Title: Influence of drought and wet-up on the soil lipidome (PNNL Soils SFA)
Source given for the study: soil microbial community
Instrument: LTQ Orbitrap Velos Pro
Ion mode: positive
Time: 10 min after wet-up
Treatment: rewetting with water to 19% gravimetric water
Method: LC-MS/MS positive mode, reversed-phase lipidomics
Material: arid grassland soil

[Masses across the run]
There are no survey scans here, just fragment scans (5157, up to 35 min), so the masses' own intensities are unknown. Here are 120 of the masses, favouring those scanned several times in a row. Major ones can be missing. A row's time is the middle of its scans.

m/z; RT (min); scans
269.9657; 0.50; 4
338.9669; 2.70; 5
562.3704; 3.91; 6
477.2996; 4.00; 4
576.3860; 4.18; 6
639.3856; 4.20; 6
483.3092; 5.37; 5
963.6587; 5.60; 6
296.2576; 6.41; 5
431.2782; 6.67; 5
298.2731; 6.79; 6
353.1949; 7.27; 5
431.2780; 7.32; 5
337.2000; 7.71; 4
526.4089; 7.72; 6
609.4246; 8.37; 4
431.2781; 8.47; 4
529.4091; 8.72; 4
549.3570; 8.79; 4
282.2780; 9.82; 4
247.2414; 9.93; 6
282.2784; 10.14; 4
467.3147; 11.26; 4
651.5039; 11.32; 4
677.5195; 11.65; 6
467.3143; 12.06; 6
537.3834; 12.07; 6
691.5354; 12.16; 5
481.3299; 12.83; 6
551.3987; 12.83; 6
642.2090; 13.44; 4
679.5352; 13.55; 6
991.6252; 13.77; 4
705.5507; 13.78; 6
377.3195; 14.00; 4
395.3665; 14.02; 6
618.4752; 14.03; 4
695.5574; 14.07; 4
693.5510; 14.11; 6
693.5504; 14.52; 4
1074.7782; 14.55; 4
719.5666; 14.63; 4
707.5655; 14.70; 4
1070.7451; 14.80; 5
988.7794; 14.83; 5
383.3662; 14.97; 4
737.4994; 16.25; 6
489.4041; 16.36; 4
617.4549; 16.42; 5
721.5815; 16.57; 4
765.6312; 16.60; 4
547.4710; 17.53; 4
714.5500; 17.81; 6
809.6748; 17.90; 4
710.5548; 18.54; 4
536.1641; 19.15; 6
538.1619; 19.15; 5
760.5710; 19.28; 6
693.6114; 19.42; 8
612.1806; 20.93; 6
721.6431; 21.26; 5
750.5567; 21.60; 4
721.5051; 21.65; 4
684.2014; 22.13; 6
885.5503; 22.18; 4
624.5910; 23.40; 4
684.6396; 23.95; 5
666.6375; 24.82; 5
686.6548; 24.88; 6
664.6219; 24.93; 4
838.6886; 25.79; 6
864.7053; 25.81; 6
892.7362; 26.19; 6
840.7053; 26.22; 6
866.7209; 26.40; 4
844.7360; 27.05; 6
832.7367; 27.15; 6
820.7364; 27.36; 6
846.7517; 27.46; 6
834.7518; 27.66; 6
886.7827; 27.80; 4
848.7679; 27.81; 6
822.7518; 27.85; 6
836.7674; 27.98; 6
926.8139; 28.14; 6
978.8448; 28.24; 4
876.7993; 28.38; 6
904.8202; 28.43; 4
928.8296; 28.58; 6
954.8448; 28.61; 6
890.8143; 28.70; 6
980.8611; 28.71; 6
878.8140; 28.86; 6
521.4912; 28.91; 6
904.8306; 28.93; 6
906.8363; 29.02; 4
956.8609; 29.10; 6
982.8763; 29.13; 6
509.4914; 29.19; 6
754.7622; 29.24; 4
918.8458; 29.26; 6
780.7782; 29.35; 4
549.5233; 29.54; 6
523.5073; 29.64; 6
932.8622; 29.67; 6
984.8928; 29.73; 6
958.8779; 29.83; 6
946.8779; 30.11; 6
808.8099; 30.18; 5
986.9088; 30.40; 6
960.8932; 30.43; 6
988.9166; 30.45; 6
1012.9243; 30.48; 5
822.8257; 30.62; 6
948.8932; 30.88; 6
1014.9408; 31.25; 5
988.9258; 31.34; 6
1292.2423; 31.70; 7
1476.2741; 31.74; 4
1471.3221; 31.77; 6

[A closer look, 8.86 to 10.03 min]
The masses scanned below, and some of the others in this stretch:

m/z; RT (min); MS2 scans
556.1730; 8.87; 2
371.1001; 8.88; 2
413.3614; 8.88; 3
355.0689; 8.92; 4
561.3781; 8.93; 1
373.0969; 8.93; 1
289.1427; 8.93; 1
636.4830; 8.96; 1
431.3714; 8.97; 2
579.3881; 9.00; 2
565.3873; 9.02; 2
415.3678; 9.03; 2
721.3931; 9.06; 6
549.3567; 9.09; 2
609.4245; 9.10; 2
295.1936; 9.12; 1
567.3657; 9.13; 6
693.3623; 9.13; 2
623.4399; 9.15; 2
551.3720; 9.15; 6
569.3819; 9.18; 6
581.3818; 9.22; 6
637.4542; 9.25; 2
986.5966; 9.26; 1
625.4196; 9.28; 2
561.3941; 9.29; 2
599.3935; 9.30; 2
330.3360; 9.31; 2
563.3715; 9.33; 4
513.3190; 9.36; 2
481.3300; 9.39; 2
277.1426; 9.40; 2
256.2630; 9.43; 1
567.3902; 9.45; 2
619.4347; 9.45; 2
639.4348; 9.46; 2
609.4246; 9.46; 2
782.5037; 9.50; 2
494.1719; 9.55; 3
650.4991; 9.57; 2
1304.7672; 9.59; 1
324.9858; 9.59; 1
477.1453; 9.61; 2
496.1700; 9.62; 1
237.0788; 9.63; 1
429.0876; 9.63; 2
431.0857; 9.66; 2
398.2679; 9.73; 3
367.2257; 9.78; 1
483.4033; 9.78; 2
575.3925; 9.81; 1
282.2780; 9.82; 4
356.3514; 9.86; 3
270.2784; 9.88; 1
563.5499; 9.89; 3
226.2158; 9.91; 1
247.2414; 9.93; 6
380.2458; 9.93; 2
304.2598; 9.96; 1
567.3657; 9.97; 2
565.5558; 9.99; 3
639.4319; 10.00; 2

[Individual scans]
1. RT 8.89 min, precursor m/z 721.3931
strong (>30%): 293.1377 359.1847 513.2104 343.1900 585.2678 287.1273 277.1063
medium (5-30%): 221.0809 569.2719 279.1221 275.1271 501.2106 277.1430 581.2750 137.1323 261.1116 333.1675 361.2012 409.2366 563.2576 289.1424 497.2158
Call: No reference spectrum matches. Formula candidates: C42H57O10+, score 0.83; C43H53N4O6+, score 0.10. The first would be C42H56O10 as [M+H]+. Under C42H57O10+: fragment formulas: 585.2678 C32H41O10+, 581.2750 C33H41O9+, 569.2719 C32H41O9+, 513.2104 C28H33O9+, 501.2106 C27H33O9+, 497.2158 C28H33O8+, 409.2366 C26H33O4+, 361.2012 C21H29O5+, 359.1847 C21H27O5+, 343.1900 C21H27O4+, 333.1675 C19H25O5+, 293.1377 C16H21O5+, 289.1424 C17H21O4+, 287.1273 C17H19O4+, 279.1221 C15H19O5+, 277.1430 C16H21O4+, 277.1063 C15H17O5+, 275.1271 C16H19O4+, 261.1116 C15H17O4+, 221.0809 C12H13O4+, 137.1323 C10H17+.

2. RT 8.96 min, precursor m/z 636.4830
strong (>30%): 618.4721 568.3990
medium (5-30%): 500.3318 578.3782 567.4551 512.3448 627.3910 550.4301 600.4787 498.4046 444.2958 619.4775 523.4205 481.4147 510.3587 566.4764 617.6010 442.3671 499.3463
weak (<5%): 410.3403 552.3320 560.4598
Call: Tentative composition C37H66NO7+.

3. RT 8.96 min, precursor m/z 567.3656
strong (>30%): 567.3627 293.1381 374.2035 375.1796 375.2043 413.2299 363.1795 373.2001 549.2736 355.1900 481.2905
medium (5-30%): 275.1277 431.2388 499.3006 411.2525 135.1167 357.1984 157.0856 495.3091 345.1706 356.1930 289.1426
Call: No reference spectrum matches. No formula scored well. Small ions: 157.0856 C8H13O3+, 135.1167 C10H15+.

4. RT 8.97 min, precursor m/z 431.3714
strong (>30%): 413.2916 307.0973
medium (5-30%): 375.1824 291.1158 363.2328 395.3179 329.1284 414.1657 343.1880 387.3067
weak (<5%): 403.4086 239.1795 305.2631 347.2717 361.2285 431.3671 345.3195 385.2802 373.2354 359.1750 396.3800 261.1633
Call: Tentative composition C25H51O5+. This ion alone may not settle the call. Some main peaks are unassigned, so the spectrum may be mixed.

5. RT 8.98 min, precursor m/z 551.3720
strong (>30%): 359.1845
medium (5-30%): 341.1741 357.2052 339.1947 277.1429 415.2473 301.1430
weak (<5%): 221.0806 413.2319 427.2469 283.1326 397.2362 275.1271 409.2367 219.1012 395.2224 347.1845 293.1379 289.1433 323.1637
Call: C35H51O5+; most likely C35H50O5 as [M+H]+. No structure assigned. Class: Prenol lipids.
Fragment ions: 221.0806 C12H13O4+ | 277.1429 C16H21O4+ | 283.1326 C18H19O3+ | 301.1430 C18H21O4+ | 339.1947 C22H27O3+ | 341.1741 C21H25O4+ | 357.2052 C22H29O4+ | 359.1845 C21H27O5+ | 413.2319 C25H33O5+ | 415.2473 C25H35O5+ | 427.2469 C26H35O5+

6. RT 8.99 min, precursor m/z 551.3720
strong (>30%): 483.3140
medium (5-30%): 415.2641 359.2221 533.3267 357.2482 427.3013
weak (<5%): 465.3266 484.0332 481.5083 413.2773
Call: Tentative composition C35H51O5+. A better scan would help confirm this.

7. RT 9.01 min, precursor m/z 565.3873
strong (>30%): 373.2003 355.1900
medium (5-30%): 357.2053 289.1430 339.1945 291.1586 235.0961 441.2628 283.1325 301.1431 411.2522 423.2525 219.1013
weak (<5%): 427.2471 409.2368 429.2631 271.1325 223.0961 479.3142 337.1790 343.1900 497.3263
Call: Tentative composition C36H53O5+. Class: Prenol lipids.
Fragment ions: 219.1013 C13H15O3+ | 235.0961 C13H15O4+ | 283.1325 C18H19O3+ | 289.1430 C17H21O4+ | 291.1586 C17H23O4+ | 301.1431 C18H21O4+ | 339.1945 C22H27O3+ | 355.1900 C22H27O4+ | 357.2053 C22H29O4+ | 373.2003 C22H29O5+ | 409.2368 C26H33O4+ | 411.2522 C26H35O4+ | 423.2525 C27H35O4+ | 427.2471 C26H35O5+ | 429.2631 C26H37O5+ | 441.2628 C27H37O5+

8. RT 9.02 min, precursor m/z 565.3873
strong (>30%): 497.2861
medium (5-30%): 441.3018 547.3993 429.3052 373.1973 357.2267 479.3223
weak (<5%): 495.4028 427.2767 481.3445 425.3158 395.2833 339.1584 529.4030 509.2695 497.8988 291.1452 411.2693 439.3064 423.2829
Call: Tentative composition C36H53O5+. A better scan would help confirm this. Some main peaks are unassigned, so the spectrum may be mixed.

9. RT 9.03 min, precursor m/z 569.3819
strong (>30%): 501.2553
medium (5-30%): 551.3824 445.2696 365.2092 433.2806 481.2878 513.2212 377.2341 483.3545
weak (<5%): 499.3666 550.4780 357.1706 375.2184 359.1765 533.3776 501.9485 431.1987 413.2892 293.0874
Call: Composition C35H53O6+; not identified further. A better scan would help confirm this. Some main peaks are unassigned, so the spectrum may be mixed.

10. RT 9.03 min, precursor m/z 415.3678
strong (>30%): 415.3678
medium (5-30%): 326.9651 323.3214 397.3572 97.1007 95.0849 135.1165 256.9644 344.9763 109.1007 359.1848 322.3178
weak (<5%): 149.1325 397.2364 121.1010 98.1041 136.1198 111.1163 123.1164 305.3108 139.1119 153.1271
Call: Tentative composition C25H49O4+. The selected precursor is its M+2 isotope peak.

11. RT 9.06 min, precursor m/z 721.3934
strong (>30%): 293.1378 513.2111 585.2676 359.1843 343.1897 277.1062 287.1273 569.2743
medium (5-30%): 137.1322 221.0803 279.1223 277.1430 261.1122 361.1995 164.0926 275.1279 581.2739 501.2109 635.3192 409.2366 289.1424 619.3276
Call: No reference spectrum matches. Formula candidates: C42H57O10+, score 0.70. The first would be C42H56O10 as [M+H]+. Under C42H57O10+: fragments: 635.3192 C37H47O9+, 619.3276 C37H47O8+, 585.2676 C32H41O10+, 581.2739 C33H41O9+, 569.2743 C32H41O9+, 513.2111 C28H33O9+, 501.2109 C27H33O9+, 409.2366 C26H33O4+, 361.1995 C21H29O5+, 359.1843 C21H27O5+, 343.1897 C21H27O4+, 293.1378 C16H21O5+, 289.1424 C17H21O4+, 287.1273 C17H19O4+, 279.1223 C15H19O5+, 277.1430 C16H21O4+, 277.1062 C15H17O5+, 275.1279 C16H19O4+, 261.1122 C15H17O4+, 221.0803 C12H13O4+, 137.1322 C10H17+.

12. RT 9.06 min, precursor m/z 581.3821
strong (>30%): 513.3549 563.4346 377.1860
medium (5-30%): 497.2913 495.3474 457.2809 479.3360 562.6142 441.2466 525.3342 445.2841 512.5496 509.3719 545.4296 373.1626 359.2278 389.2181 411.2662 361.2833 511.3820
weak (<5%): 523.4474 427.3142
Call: Tentative composition C36H53O6+. A better scan would help confirm this. Some main peaks are unassigned, so the spectrum may be mixed.

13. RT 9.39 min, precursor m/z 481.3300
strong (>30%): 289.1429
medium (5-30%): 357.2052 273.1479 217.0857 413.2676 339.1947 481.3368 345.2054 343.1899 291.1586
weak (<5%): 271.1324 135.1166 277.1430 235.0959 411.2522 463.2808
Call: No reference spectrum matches. Formula candidates: C31H45O4+, score 0.84. The first would be C31H44O4 as [M+H]+. Under C31H45O4+: peaks explained: 413.2676 C26H37O4+, 357.2052 C22H29O4+, 345.2054 C21H29O4+, 343.1899 C21H27O4+, 339.1947 C22H27O3+, 291.1586 C17H23O4+, 289.1429 C17H21O4+, 273.1479 C17H21O3+, 271.1324 C17H19O3+, 217.0857 C13H13O3+, 135.1166 C10H15+.

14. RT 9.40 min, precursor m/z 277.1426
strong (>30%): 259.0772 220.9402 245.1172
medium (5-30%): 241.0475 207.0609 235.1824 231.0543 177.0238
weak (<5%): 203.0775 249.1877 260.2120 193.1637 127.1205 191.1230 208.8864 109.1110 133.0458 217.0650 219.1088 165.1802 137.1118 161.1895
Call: Composition C16H21O4+; not identified further. A better scan would help confirm this. Some main peaks are unassigned, so the spectrum may be mixed.

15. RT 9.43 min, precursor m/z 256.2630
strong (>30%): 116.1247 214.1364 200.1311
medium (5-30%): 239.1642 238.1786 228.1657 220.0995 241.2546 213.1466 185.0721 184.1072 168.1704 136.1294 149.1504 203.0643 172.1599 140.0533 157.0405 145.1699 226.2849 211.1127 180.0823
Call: Tentative composition C16H34NO+. Some main peaks are unassigned, so the spectrum may be mixed.

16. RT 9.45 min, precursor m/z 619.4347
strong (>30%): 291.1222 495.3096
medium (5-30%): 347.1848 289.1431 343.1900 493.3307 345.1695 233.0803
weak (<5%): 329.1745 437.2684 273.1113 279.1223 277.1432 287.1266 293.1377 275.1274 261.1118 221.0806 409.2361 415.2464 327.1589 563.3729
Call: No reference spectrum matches. Formula candidates: C40H59O5+, score 0.68. The first would be C40H58O5 as [M+H]+. Under C40H59O5+: fragment formulas: 495.3096 C31H43O5+, 493.3307 C32H45O4+, 347.1848 C20H27O5+, 345.1695 C20H25O5+, 343.1900 C21H27O4+, 329.1745 C20H25O4+, 291.1222 C16H19O5+, 289.1431 C17H21O4+, 233.0803 C13H13O4+.

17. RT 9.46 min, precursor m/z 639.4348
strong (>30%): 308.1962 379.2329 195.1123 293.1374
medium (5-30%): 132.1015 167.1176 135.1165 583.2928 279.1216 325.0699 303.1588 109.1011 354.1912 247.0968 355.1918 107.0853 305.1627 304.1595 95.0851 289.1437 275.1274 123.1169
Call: Tentative composition C38H59N2O6+. This ion alone may not settle the call.
Fragment ions: 95.0851 C7H11+ | 107.0853 C8H11+ | 109.1011 C8H13+ | 123.1169 C9H15+ | 132.1015 C6H14NO2+ | 135.1165 C10H15+ | 167.1176 C9H15N2O+ | 195.1123 C10H15N2O2+ | 247.0968 C14H15O4+ | 275.1274 C16H19O4+ | 279.1216 C15H19O5+ | 289.1437 C17H21O4+ | 293.1374 C16H21O5+ | 303.1588 C18H23O4+ | 305.1627 C20H21N2O+ | 308.1962 C18H28O4+• | 325.0699 C18H13O6+ | 354.1912 C18H28NO6+ | 379.2329 C21H33NO5+•

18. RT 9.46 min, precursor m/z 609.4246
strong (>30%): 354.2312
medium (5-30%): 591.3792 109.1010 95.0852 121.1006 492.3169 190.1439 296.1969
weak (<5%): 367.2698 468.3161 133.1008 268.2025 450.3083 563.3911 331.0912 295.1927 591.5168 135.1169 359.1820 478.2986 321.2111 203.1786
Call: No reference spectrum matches. No formula scored well. Small ions: 121.1006 C9H13+, 109.1010 C8H13+, 95.0852 C7H11+.

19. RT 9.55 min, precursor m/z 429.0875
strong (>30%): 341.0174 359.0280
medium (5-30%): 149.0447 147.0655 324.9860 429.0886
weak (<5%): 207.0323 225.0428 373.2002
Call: Reads as siloxane background ion.

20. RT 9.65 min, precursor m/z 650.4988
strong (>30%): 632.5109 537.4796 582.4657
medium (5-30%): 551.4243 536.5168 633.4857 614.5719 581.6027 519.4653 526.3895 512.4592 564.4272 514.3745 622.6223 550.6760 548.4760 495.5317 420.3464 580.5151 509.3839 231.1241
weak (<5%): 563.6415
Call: Tentative composition C38H68NO7+. A better scan would help confirm this.

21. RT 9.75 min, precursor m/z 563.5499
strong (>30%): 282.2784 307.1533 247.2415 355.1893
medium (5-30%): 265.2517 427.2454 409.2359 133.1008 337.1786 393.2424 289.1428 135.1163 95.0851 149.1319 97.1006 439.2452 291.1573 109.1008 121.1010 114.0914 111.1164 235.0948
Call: Composition C36H71N2O2+; not identified further. A better scan would help confirm this.

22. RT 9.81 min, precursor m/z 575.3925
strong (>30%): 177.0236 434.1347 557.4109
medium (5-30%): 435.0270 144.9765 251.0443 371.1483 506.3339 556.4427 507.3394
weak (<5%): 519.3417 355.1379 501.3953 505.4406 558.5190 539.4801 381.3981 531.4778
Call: Tentative composition C34H55O7+. A better scan would help confirm this. Some main peaks are unassigned, so the spectrum may be mixed.

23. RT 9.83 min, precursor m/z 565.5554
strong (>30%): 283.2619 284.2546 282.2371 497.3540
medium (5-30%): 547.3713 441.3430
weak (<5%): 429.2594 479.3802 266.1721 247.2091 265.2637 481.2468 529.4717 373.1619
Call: Tentative composition C36H71N2O2+. The selected precursor is its M+2 isotope peak.

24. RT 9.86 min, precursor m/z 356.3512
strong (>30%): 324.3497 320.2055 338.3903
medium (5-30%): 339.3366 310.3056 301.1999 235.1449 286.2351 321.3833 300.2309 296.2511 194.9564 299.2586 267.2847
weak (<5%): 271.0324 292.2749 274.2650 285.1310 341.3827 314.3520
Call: Tentative composition C22H46NO2+.

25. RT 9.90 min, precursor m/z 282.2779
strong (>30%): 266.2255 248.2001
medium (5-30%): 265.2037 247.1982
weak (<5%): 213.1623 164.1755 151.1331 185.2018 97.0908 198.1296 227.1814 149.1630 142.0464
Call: Tentative composition C18H36NO+. Some main peaks are unassigned, so the spectrum may be mixed.

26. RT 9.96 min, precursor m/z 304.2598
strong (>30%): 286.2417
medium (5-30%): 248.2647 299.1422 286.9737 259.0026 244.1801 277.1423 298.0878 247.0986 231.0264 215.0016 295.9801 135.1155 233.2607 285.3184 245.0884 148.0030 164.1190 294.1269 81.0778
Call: Tentative composition C18H35NNaO+. This ion alone may not settle the call. Some main peaks are unassigned, so the spectrum may be mixed.

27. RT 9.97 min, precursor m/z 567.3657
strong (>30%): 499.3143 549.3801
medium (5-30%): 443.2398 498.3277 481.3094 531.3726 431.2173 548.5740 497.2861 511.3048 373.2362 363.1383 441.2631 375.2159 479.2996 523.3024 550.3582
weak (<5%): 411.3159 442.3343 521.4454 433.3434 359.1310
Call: Tentative composition C35H51O6+. A better scan would help confirm this. Some main peaks are unassigned, so the spectrum may be mixed.

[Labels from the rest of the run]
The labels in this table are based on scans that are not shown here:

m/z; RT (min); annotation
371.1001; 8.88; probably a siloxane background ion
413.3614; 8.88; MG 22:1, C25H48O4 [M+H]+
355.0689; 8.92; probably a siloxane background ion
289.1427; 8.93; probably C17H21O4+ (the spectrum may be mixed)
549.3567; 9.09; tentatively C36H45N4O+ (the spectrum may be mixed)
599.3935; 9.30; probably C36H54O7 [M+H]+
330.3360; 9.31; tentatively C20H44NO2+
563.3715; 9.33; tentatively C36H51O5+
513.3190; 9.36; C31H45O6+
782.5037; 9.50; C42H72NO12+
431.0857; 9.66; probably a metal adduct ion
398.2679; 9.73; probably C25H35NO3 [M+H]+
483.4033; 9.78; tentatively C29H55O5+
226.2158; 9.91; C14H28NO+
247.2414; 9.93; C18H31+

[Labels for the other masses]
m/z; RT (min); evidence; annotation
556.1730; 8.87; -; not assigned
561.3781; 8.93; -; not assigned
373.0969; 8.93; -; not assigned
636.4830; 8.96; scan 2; tentatively C37H66NO7+
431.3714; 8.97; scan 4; tentatively C25H51O5+ (the spectrum may be mixed)
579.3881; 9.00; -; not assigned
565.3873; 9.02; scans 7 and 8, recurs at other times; tentatively C36H53O5+ (perhaps background, or a peak's tail)
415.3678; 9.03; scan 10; perhaps an isotope peak of C25H49O4+
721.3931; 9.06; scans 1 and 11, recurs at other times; not assigned (perhaps background, or a peak's tail)
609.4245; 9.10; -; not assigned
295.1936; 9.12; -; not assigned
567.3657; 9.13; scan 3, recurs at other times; not assigned (perhaps background, or a peak's tail)
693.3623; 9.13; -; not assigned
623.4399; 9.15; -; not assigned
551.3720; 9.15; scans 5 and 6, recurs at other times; probably C35H50O5 [M+H]+ (perhaps background, or a peak's tail)
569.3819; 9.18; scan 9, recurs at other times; probably C35H53O6+ (the spectrum may be mixed) (perhaps background, or a peak's tail)
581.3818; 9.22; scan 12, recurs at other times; tentatively C36H53O6+ (the spectrum may be mixed) (perhaps background, or a peak's tail)
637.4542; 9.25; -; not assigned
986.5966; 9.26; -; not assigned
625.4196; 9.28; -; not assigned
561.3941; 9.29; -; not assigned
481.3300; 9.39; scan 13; not assigned
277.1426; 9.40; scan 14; probably C16H21O4+ (the spectrum may be mixed)
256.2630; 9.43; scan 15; tentatively C16H34NO+ (the spectrum may be mixed)
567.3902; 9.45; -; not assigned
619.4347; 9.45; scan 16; not assigned
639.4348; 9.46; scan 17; tentatively C38H59N2O6+
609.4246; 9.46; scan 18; not assigned
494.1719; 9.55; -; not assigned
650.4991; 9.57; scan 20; tentatively C38H68NO7+
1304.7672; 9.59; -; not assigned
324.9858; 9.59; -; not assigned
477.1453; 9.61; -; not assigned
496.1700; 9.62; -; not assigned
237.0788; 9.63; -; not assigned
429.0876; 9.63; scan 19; probably a siloxane background ion
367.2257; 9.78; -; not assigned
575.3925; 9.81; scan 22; tentatively C34H55O7+ (the spectrum may be mixed)
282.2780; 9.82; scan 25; tentatively C18H36NO+ (the spectrum may be mixed)
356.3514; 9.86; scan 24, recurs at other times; tentatively C22H46NO2+ (perhaps background, or a peak's tail)
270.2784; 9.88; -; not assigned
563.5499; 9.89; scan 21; probably C36H71N2O2+
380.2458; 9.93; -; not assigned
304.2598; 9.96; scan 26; tentatively C18H35NNaO+ (the spectrum may be mixed)
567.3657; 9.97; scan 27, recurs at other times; tentatively C35H51O6+ (the spectrum may be mixed) (perhaps background, or a peak's tail)
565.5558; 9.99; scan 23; perhaps an isotope peak of C36H71N2O2+
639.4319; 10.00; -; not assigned